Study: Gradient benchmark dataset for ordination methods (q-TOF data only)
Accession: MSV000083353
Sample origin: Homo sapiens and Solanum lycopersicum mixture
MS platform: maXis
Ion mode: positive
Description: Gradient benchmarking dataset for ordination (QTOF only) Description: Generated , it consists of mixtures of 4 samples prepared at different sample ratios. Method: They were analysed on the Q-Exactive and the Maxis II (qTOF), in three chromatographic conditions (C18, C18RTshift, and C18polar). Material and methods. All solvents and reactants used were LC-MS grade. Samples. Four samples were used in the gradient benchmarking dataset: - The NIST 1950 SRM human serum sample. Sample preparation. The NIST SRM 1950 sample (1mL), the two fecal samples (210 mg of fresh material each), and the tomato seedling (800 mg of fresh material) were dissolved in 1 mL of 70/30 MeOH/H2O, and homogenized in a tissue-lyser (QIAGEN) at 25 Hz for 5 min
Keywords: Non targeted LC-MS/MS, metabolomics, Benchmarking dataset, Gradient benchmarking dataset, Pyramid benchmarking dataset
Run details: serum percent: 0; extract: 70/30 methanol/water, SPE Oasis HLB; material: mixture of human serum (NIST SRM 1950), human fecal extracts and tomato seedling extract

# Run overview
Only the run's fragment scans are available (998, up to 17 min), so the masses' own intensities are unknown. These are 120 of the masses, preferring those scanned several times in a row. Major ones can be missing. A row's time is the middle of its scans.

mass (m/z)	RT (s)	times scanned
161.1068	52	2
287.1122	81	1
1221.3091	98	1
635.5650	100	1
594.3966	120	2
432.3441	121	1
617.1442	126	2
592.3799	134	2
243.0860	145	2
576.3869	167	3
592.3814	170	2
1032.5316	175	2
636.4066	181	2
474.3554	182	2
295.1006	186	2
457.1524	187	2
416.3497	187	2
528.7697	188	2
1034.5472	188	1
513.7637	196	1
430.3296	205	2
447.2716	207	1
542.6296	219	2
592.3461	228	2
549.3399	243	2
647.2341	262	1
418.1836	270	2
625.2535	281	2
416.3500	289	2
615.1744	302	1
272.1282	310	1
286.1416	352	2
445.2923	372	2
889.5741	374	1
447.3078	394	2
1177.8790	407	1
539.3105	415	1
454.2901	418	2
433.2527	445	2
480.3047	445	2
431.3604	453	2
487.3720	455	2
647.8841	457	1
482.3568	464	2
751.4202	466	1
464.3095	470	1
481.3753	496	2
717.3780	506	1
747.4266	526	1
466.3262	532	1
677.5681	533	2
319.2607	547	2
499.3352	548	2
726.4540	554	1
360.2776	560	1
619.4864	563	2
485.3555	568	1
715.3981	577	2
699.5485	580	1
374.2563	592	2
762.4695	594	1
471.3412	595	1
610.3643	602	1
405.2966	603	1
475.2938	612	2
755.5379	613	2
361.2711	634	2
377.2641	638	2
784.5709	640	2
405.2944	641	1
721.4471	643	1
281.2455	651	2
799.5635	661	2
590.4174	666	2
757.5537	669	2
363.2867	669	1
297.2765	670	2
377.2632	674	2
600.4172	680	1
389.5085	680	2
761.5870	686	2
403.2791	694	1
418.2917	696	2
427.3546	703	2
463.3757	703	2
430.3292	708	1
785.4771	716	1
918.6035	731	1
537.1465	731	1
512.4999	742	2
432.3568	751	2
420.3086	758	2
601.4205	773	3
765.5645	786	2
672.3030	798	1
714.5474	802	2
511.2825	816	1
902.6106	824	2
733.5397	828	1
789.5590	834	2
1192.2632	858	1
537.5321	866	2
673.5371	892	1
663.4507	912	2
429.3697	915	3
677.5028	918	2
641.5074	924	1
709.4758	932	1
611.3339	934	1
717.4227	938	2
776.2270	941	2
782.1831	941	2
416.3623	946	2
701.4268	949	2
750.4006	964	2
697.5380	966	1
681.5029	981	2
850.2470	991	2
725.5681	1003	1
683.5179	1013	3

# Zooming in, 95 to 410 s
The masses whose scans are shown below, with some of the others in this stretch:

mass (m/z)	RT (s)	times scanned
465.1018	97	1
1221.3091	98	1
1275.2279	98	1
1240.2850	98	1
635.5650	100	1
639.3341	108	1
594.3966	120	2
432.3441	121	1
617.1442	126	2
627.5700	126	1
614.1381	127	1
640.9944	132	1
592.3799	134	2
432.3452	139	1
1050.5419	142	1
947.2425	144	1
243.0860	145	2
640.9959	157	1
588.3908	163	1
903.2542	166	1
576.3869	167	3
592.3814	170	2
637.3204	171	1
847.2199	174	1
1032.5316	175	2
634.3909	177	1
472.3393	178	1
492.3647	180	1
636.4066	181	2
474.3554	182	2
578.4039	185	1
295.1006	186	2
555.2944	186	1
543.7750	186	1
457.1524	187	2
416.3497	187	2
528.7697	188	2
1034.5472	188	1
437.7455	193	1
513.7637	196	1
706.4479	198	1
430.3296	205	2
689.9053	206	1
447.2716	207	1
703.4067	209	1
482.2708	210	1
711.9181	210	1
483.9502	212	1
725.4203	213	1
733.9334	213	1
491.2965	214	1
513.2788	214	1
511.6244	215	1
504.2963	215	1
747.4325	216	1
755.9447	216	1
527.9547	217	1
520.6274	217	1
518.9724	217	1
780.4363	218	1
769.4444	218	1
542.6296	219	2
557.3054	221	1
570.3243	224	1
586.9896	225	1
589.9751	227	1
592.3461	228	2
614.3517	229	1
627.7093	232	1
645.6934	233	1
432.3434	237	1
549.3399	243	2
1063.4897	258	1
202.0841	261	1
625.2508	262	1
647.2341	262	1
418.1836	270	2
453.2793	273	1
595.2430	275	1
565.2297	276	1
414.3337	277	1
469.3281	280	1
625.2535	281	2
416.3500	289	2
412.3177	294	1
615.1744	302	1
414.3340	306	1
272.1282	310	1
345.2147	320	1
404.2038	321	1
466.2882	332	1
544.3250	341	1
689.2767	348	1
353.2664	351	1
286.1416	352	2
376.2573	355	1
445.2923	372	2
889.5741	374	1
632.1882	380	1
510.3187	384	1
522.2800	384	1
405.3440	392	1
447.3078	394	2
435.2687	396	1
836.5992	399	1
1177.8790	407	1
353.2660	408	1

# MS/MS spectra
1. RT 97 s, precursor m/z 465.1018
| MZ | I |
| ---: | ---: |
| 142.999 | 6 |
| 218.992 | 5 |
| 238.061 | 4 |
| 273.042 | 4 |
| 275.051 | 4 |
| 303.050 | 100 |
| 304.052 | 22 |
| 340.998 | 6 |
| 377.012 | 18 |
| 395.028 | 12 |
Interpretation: Composition C21H21O12+; not identified further. Estimated probability 0.97. Class: Flavonoids.
Peaks:
- 303.050: C15H11O7+ (C6H10O5 lost)
- 377.012: C16H9O11+ (C5H12O lost)

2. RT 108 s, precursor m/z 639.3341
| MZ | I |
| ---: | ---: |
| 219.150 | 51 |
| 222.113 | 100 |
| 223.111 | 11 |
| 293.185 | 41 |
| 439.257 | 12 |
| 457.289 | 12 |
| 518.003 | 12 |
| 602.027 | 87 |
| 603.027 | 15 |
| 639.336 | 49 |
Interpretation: No annotation.

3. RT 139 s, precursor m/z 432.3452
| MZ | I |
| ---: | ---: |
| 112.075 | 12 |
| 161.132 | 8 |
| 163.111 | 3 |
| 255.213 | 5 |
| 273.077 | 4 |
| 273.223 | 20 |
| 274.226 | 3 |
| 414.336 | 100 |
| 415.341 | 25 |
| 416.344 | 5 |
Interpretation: Best ion formula, uncertain: C27H46NO3+. Another ion of the same compound would help confirm this. Estimated probability 0.70.
Peaks:
- 112.075: C6H10NO+
- 161.132: C12H17+
- 414.336: C27H44NO2+ (H2O lost)

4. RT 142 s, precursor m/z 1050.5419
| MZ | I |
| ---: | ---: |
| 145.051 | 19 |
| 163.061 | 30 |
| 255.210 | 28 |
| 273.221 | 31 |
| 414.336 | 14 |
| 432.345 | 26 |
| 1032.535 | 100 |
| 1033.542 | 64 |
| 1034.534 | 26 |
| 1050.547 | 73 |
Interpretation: Likely formula C50H83NO22 ([M+H]+, ion C50H84NO22+). Estimated probability 0.97. Class: Steroids and steroid derivatives.
Peaks:
- 163.061: C6H11O5+
- 255.210: C19H27+
- 273.221: C19H29O+
- 414.336: C27H44NO2+
- 432.345: C27H46NO3+
- 1032.535: C50H82NO21+ (H2O lost)
- 1033.542: C50H83NO21+•
- 1050.547: C50H84NO22+ (precursor)
Structure candidates for C50H83NO22 [M+H]+, most likely first:
- Lycoperoside H, CC1CNC2C(C)C3C(CC4C5CCC6CC(OC7OC(CO)C(OC8OC(CO)C(O)C(OC9OCC(O)C(O)C9O)C8OC8OC(CO)C(O)C(O)C8O)C(O)C7O)CCC6(C)C5CCC43C)OC2(O)C1: 18%
- CC1CNC2(OC3CC4C5CCC6CC(OC7OC(CO)C(OC8OC(CO)C(O)C(OC9OCC(O)C(O)C9O)C8OC8OC(CO)C(O)C(O)C8O)C(O)C7O)CCC6(C)C5CCC4(C)C3C2C)C(O)C1 (in silico): 15%
- something else: 67%

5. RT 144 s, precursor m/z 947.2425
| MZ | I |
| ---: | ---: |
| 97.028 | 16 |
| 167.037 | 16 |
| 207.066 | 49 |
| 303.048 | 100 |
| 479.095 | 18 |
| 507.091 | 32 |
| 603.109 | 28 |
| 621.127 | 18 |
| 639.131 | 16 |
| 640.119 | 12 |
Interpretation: Small ions: 97.028 C5H5O2+.

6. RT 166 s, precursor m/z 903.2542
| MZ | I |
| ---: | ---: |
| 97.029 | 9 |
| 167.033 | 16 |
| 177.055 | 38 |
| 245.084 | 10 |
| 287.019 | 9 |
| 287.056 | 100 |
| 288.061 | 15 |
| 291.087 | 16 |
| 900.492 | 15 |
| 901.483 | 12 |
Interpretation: Composition C42H47O22+; not identified further. A better scan would help confirm this.

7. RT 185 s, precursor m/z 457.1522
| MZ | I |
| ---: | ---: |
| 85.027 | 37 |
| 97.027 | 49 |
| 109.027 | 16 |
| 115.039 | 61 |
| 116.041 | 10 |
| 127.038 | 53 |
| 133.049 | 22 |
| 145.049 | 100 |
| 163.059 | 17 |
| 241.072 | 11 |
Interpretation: Losses from the precursor: C12H20O10 to 133.049. Small ions: 115.039 C5H7O3+.

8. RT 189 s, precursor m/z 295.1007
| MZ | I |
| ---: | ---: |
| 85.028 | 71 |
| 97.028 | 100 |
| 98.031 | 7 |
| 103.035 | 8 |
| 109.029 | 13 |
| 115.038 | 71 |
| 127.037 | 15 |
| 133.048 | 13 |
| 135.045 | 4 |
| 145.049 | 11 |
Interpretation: Composition C11H19O9+; not identified further. Estimated probability 1.00.
Peaks:
- 85.028: C4H5O2+
- 97.028: C5H5O2+ (C6H14O7 lost)
- 115.038: C5H7O3+ (C6H12O6 lost)
- 133.048: C5H9O4+ (C6H10O5 lost)
- 135.045: C8H7O2+
- 145.049: C6H9O4+ (C5H10O5 lost)
Structure candidates for C11H20O10 [M+H-H2O]+, most likely first:
- Vicianose, OC1COC(OCC2OC(O)C(O)C(O)C2O)C(O)C1O: 15%
- O=CC(O)C(O)C(O)COC1OC(CO)C(O)C(O)C1O: 3%
- something else: 82%

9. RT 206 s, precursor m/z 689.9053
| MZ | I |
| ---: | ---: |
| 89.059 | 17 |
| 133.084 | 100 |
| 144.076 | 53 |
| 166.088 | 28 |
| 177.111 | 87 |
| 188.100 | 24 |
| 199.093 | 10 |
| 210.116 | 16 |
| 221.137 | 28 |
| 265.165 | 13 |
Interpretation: Small ions: 144.076 C5H10N3O2+, 89.059 C4H9O2+. Possible markers: 89.059 (polyethylene glycol unit).

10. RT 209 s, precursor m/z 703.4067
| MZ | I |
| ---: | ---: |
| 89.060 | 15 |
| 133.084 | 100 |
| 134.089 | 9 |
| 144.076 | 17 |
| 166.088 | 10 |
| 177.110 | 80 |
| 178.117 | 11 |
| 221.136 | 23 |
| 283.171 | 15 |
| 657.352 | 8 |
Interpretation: Small ions: 144.076 C5H10N3O2+, 89.060 C4H9O2+. Possible markers: 89.060 (polyethylene glycol unit).

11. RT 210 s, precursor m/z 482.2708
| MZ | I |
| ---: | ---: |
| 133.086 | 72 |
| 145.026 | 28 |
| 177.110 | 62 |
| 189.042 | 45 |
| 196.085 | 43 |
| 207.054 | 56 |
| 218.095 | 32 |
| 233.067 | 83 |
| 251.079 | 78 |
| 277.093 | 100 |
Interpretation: Small ions: 133.086 C6H13O3+. Possible markers: 133.086 (polyethylene glycol unit).

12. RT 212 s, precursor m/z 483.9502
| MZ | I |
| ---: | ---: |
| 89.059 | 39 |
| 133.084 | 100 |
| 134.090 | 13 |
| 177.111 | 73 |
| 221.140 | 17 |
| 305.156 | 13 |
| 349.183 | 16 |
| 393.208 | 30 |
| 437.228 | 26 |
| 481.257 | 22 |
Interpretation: Not annotated.

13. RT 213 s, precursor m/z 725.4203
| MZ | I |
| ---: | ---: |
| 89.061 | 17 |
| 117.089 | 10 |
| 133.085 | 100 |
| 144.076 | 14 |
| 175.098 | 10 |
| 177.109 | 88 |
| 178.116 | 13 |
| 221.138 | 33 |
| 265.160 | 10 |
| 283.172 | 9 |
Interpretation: Small ions: 144.076 C5H10N3O2+.

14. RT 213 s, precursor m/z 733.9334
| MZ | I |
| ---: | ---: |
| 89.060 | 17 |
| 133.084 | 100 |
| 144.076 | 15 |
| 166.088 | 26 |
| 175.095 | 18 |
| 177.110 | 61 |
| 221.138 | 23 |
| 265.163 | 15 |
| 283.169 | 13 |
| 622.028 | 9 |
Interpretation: Small ions: 89.060 C4H9O2+. Possible markers: 89.060 (polyethylene glycol unit).

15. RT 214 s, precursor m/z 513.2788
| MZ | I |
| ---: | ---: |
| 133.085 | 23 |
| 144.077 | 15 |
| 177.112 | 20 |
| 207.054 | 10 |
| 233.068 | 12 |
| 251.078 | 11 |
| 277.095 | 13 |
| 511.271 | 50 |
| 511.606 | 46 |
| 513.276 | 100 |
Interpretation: Small ions: 144.077 C5H10N3O2+.

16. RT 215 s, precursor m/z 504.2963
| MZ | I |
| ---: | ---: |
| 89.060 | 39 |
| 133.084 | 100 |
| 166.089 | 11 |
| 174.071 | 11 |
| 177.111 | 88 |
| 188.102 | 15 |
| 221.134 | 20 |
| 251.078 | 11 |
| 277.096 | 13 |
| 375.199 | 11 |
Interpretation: Best ion formula, uncertain: C21H46NO12+. A better scan would help confirm this.

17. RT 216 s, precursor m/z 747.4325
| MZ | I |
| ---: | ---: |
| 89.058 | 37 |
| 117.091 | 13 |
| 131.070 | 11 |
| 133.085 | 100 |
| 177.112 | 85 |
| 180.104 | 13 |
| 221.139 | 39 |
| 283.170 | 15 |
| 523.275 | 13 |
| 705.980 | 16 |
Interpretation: Small ions: 131.070 C6H11O3+, 117.091 C6H13O2+.

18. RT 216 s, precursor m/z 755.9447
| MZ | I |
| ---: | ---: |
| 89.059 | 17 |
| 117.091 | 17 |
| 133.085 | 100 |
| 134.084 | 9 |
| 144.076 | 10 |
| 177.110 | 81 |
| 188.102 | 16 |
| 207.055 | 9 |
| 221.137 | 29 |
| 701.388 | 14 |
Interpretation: Small ions: 144.076 C5H10N3O2+, 117.091 C6H13O2+, 89.059 C4H9O2+. Possible markers: 89.059 (polyethylene glycol unit).

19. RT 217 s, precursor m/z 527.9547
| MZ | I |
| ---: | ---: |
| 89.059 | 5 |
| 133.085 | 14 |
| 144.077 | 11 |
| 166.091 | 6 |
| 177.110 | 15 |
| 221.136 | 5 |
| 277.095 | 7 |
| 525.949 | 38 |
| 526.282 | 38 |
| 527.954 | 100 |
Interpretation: Small ions: 144.077 C5H10N3O2+, 89.059 C4H9O2+.

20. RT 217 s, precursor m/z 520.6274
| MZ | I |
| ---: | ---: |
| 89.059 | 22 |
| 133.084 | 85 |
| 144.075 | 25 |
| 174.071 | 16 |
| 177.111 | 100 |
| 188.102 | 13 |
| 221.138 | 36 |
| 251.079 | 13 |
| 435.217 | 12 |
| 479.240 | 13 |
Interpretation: Small ions: 89.059 C4H9O2+. Possible markers: 89.059 (polyethylene glycol unit).

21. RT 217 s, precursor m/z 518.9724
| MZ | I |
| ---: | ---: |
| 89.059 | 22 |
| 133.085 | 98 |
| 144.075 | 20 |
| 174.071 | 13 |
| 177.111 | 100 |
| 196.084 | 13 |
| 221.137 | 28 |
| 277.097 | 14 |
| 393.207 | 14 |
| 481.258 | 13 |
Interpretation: Small ions: 89.059 C4H9O2+. Possible markers: 89.059 (polyethylene glycol unit).

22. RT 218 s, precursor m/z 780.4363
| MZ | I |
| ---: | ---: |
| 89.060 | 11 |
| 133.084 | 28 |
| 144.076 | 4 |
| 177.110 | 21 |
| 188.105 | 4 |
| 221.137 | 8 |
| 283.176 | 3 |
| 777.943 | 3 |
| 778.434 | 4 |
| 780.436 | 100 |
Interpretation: Small ions: 144.076 C5H10N3O2+, 89.060 C4H9O2+. Possible markers: 89.060 (polyethylene glycol unit).

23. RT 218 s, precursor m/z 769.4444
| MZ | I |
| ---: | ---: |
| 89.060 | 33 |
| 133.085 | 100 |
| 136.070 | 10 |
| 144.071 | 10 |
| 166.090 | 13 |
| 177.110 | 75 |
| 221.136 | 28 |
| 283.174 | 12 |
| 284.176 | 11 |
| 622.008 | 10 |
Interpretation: Small ions: 89.060 C4H9O2+. Possible markers: 89.060 (polyethylene glycol unit).

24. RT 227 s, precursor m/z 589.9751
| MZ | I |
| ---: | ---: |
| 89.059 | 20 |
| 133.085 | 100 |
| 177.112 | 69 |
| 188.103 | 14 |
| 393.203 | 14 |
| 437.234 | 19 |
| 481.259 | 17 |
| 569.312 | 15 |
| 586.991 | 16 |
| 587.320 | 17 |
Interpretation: Small ions: 89.059 C4H9O2+. Possible markers: 89.059 (polyethylene glycol unit).

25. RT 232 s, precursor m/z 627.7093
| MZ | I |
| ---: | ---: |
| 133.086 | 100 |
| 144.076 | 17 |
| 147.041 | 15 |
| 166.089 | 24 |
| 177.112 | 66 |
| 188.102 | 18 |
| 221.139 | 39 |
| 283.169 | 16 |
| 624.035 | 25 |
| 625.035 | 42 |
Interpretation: Small ions: 144.076 C5H10N3O2+, 133.086 C6H13O3+. Possible markers: 133.086 (polyethylene glycol unit).

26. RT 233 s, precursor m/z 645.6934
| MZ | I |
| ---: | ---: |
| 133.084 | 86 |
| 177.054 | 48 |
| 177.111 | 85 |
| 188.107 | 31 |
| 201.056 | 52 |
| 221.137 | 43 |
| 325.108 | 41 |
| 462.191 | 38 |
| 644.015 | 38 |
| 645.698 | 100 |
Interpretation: No confident match or formula.

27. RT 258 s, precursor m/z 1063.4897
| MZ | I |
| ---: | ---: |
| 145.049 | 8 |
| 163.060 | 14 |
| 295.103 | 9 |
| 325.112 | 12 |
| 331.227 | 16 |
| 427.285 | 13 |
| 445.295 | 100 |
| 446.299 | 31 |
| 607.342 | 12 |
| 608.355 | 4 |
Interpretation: Likely formula C50H78O24 ([M+H]+, ion C50H79O24+). Estimated probability 0.97. Class: Steroids and steroid derivatives.
Peaks:
- 145.049: C6H9O4+
- 163.060: C6H11O5+
- 295.103: C11H19O9+
- 325.112: C12H21O10+
- 331.227: C21H31O3+
- 427.285: C27H39O4+
- 445.295: C27H41O5+

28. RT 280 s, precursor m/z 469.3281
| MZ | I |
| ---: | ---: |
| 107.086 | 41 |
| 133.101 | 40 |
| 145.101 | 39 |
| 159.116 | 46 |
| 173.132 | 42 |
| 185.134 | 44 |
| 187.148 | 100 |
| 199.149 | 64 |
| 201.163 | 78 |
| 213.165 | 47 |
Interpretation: Composition C30H45O4+; not identified further. Estimated probability 1.00. Class: Prenol lipids.
Peaks:
- 107.086: C8H11+
- 133.101: C10H13+
- 145.101: C11H13+
- 159.116: C12H15+
- 173.132: C13H17+
- 187.148: C14H19+
- 201.163: C15H21+

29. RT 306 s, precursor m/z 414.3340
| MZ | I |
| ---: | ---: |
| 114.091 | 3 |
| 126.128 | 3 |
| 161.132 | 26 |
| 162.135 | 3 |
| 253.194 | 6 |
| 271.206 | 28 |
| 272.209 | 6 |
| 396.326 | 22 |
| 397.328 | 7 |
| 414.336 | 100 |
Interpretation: Composition C27H44NO2+; not identified further. Estimated probability 1.00. Class: Steroids and steroid derivatives. Possibly formed in the source.
Peaks:
- 114.091: C6H12NO+
- 126.128: C8H16N+
- 161.132: C12H17+
- 253.194: C19H25+ (C8H19NO2 lost)
- 271.206: C19H27O+ (C8H17NO lost)
- 396.326: C27H42NO+ (H2O lost)
- 414.336: C27H44NO2+ (precursor)

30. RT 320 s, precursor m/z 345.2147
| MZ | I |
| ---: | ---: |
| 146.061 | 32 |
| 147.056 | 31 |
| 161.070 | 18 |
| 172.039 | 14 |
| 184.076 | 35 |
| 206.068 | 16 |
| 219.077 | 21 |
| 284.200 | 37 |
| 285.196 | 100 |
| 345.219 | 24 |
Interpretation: Formula C20H28N2O3 ([M+H]+), rings plus double bonds: 8. No structure assigned.
Peaks:
- 146.061: C9H8NO+ (C11H21NO2 lost)
- 147.056: C8H7N2O+ (C12H22O2 lost)
- 161.070: C9H9N2O+ (C11H20O2 lost)
- 172.039: C10H6NO2+ (C10H23NO lost)
- 184.076: C12H10NO+ (C8H19NO2 lost)
- 206.068: C10H10N2O3+•
- 219.077: C11H11N2O3+ (C9H18 lost)
- 284.200: C19H26NO+ (CH3NO2 lost)
- 285.196: C18H25N2O+ (C2H4O2 lost)
- 345.219: C20H29N2O3+ (precursor)

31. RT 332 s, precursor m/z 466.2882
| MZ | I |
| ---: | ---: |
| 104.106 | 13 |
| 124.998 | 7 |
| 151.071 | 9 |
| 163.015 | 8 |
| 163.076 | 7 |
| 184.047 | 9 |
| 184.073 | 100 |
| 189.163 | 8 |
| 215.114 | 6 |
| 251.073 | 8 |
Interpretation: Fragments are those of a lysophosphatidylcholine. Mass fits LPC 14:1, C22H44NO7P, as [M+H]+. The chain is known only by its carbons and double bonds.
Peaks:
- 104.106: C5H14NO+
- 163.015: C5H8O4P+
- 184.073: C5H15NO4P+
- 189.163: C14H21+

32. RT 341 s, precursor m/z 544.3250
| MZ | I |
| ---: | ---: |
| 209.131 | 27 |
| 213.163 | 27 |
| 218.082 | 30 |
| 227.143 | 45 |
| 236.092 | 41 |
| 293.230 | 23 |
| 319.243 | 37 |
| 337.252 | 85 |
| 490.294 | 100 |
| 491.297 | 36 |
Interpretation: Likely formula C31H45NO7 ([M+H]+, ion C31H46NO7+). Estimated probability 0.95. Class: Steroids and steroid derivatives.
Peaks:
- 209.131: C16H17+
- 213.163: C16H21+
- 227.143: C16H19O+
- 236.092: C12H14NO4+
- 337.252: C24H33O+
- 490.294: C31H40NO4+ (3 H2O lost)
Structure candidates for C31H45NO7 [M+H]+, most likely first:
- CC(CCC(=O)Nc1ccc(O)c(C(=O)O)c1)C1CCC2C3C(O)CC4CC(O)CCC4(C)C3CC(O)C12C (in silico): 19%
- something else: 81%

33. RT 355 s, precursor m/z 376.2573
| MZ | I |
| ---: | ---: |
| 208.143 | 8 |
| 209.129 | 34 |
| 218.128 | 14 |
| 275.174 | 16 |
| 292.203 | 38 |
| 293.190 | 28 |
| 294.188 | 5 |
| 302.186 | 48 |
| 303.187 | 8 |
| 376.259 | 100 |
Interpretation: Composition C21H34N3O3+; not identified further. Estimated probability 0.94. Class: Benzene and substituted derivatives.
Peaks:
- 209.129: C11H17N2O2+ (C10H17NO lost)
- 218.128: C12H16N3O+ (C9H18O2 lost)
- 275.174: C16H23N2O2+ (C5H11NO lost)
- 302.186: C17H24N3O2+ (C4H10O lost)
- 376.259: C21H34N3O3+ (precursor)

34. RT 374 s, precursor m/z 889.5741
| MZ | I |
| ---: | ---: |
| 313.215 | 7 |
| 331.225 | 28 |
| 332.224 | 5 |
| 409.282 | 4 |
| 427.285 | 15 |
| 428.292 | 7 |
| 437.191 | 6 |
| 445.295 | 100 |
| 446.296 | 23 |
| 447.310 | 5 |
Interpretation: Best ion formula, uncertain: C54H81O10+. Estimated probability 0.77.
Peaks:
- 313.215: C21H29O2+
- 331.225: C21H31O3+
- 427.285: C27H39O4+
- 437.191: C33H25O+
- 445.295: C27H41O5+
- 447.310: C27H43O5+

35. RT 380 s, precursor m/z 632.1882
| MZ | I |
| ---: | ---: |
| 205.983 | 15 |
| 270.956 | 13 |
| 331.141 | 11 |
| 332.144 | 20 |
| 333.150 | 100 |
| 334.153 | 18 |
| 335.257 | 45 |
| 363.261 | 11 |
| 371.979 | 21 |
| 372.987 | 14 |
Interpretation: Unassigned.

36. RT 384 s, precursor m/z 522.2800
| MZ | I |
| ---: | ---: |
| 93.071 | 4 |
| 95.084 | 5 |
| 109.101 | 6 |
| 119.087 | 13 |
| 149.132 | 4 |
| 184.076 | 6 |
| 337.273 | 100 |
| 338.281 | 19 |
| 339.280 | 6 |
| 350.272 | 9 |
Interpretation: Lipid LPS 18:2 (C24H44NO9P, [M+H]+); chains and positions are not fixed. Estimated probability 0.92.
Peaks:
- 109.101: C8H13+
- 149.132: C11H17+
- 184.076: C12H10NO+
- 337.273: C21H37O3+ (C3H8NO6P lost)
- 338.281: C17H41NO3P+ (C7H4O6 lost)

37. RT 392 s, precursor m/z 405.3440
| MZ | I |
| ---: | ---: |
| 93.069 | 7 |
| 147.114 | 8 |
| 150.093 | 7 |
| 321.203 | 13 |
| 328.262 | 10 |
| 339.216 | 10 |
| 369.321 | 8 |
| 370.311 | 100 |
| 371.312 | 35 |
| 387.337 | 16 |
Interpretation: Composition C25H45N2O2+; not identified further. Estimated probability 0.97.
Peaks:
- 93.069: C7H9+
- 328.262: C22H34NO+
- 370.311: C25H40NO+ (H2O + NH3 lost)
- 387.337: C25H43N2O+ (H2O lost)

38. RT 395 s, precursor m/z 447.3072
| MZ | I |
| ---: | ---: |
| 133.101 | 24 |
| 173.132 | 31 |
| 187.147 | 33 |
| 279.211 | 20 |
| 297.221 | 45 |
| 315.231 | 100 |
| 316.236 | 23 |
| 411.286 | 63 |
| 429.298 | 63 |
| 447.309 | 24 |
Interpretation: Likely formula C27H42O5 ([M+H]+, ion C27H43O5+). Estimated probability 0.92. Class: Prenol lipids.
Peaks:
- 133.101: C10H13+
- 173.132: C13H17+
- 187.147: C14H19+
- 297.221: C21H29O+ (C6H14O4 lost)
- 315.231: C21H31O2+ (C6H12O3 lost)
- 429.298: C27H41O4+ (H2O lost)
- 447.309: C27H43O5+ (precursor)
Structure candidates for C27H42O5 [M+H]+, most likely first:
- CC1CCC2(OC1)OC1CC3C4CCC5CC(O)C(O)CC5(C)C4CC(=O)C3(C)C1C2C: 25%
- CC1CCC2(OC1)OC1CC3C4CCC5CC(O)CCC5(C)C4CC(=O)C3(C)C1(O)C2C: 12%
- CC1CCC2(OC1)OC1(O)CC3C4CCC5CC(O)CCC5(C)C4CC(=O)C3(C)C1C2C: 4%
- something else: 59%

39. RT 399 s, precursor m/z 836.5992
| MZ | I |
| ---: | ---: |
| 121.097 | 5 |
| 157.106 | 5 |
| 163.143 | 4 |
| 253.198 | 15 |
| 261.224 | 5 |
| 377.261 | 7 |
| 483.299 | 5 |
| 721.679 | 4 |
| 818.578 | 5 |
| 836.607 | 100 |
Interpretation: Small ions: 121.097 C4H13N2O2+.

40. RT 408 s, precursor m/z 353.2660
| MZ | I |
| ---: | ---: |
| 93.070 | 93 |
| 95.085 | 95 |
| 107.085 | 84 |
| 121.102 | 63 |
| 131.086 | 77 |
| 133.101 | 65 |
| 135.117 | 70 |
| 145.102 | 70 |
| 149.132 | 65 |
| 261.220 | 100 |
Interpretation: Lipid MG 18:3 (C21H36O4, [M+H]+); chains and positions are not fixed. Estimated probability 0.90.
Peaks:
- 93.070: C7H9+
- 95.085: C7H11+
- 107.085: C8H11+
- 121.102: C9H13+
- 131.086: C10H11+
- 133.101: C10H13+
- 135.117: C10H15+
- 149.132: C11H17+
- 261.220: C18H29O+ (C3H8O3 lost)

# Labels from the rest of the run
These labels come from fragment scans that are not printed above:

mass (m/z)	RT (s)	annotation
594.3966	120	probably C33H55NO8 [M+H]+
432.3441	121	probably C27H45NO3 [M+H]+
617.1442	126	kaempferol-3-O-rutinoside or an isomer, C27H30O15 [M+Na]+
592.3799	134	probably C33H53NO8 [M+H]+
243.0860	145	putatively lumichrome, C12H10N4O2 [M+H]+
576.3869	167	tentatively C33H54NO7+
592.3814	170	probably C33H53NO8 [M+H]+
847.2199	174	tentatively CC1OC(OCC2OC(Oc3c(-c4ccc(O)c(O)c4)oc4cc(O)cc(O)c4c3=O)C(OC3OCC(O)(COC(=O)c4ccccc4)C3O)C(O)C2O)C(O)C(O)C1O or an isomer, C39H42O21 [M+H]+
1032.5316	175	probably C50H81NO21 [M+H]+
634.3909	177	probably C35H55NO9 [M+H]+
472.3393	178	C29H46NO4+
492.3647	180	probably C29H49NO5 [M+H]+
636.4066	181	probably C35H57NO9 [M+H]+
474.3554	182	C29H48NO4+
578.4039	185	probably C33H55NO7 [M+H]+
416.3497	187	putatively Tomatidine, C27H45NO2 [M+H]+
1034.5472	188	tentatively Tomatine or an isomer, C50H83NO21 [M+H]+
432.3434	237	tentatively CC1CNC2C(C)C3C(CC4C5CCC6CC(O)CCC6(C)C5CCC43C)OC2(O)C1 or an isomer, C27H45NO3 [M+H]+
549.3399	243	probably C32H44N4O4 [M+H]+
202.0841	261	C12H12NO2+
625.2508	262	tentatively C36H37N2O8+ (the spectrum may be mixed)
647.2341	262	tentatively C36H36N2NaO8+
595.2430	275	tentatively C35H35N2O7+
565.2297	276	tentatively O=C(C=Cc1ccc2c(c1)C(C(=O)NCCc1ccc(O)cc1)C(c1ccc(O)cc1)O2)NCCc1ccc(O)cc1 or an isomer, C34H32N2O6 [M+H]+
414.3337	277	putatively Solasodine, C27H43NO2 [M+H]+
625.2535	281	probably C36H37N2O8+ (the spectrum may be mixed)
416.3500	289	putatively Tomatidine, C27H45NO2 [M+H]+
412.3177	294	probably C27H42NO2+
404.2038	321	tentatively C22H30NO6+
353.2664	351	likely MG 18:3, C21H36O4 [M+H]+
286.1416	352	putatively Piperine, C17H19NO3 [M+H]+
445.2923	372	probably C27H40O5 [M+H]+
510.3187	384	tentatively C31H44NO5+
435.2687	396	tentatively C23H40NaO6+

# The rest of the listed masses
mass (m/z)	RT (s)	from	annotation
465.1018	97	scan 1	C21H21O12+
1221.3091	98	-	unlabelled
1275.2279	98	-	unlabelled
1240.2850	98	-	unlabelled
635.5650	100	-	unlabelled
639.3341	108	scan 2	unlabelled
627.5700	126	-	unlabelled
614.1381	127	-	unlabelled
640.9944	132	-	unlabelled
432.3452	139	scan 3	tentatively C27H46NO3+
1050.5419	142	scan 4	probably C50H83NO22 [M+H]+
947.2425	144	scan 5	unlabelled
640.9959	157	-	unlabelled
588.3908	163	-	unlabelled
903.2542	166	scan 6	probably C42H47O22+
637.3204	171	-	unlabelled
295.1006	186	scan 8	C11H19O9+
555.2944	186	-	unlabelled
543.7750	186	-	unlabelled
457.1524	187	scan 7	unlabelled
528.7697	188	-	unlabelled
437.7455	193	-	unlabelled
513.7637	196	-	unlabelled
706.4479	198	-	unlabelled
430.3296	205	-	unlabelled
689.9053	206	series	likely a PEG-type polymer or detergent, in a series with steps of C2H4O
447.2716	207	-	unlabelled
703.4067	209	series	likely a PEG-type polymer or detergent, in a series with steps of C2H4O
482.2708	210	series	likely a PEG-type polymer or detergent, in a series with steps of C2H4O
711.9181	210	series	likely a PEG-type polymer or detergent, in a series with steps of C2H4O
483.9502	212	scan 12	unlabelled
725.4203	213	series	likely a PEG-type polymer or detergent, in a series with steps of C2H4O
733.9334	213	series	likely a PEG-type polymer or detergent, in a series with steps of C2H4O
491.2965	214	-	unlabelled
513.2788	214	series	likely a PEG-type polymer or detergent, in a series with steps of C2H4O
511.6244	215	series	likely a PEG-type polymer or detergent, in a series with steps of C2H4O
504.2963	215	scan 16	tentatively C21H46NO12+, in a PEG-type series, so probably a contaminant
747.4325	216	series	likely a PEG-type polymer or detergent, in a series with steps of C2H4O
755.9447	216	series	likely a PEG-type polymer or detergent, in a series with steps of C2H4O
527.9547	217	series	likely a PEG-type polymer or detergent, in a series with steps of C2H4O
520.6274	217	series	likely a PEG-type polymer or detergent, in a series with steps of C2H4O
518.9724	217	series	likely a PEG-type polymer or detergent, in a series with steps of C2H4O
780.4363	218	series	likely a PEG-type polymer or detergent, in a series with steps of C2H4O
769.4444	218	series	likely a PEG-type polymer or detergent, in a series with steps of C2H4O
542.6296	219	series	likely a PEG-type polymer or detergent, in a series with steps of C2H4O
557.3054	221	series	likely a PEG-type polymer or detergent, in a series with steps of C2H4O
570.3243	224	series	likely a PEG-type polymer or detergent, in a series with steps of C2H4O
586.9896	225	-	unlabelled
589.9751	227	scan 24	unlabelled
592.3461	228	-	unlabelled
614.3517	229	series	likely a PEG-type polymer or detergent, in a series with steps of C2H4O
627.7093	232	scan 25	unlabelled
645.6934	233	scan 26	unlabelled
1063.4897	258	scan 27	probably C50H78O24 [M+H]+
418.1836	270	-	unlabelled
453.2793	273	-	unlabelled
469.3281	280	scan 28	C30H45O4+
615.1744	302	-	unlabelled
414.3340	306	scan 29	C27H44NO2+
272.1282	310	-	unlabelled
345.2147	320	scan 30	probably C20H28N2O3 [M+H]+
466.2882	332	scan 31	LPC 14:1, C22H44NO7P [M+H]+
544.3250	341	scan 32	probably C31H45NO7 [M+H]+
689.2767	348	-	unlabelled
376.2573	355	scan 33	C21H34N3O3+
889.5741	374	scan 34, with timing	probably [2M+H]+ of the molecule that gives 445.2923 (C27H40O5)
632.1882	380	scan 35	unlabelled
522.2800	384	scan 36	LPS 18:2, C24H44NO9P [M+H]+
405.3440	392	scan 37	C25H45N2O2+
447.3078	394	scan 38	probably C27H42O5 [M+H]+
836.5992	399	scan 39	unlabelled
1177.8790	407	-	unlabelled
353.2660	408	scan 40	MG 18:3, C21H36O4 [M+H]+

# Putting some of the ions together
- At 372 s, 2 masses probably come from one molecule, C27H40O5: 445.2923 [M+H]+ and 889.5741 [2M+H]+.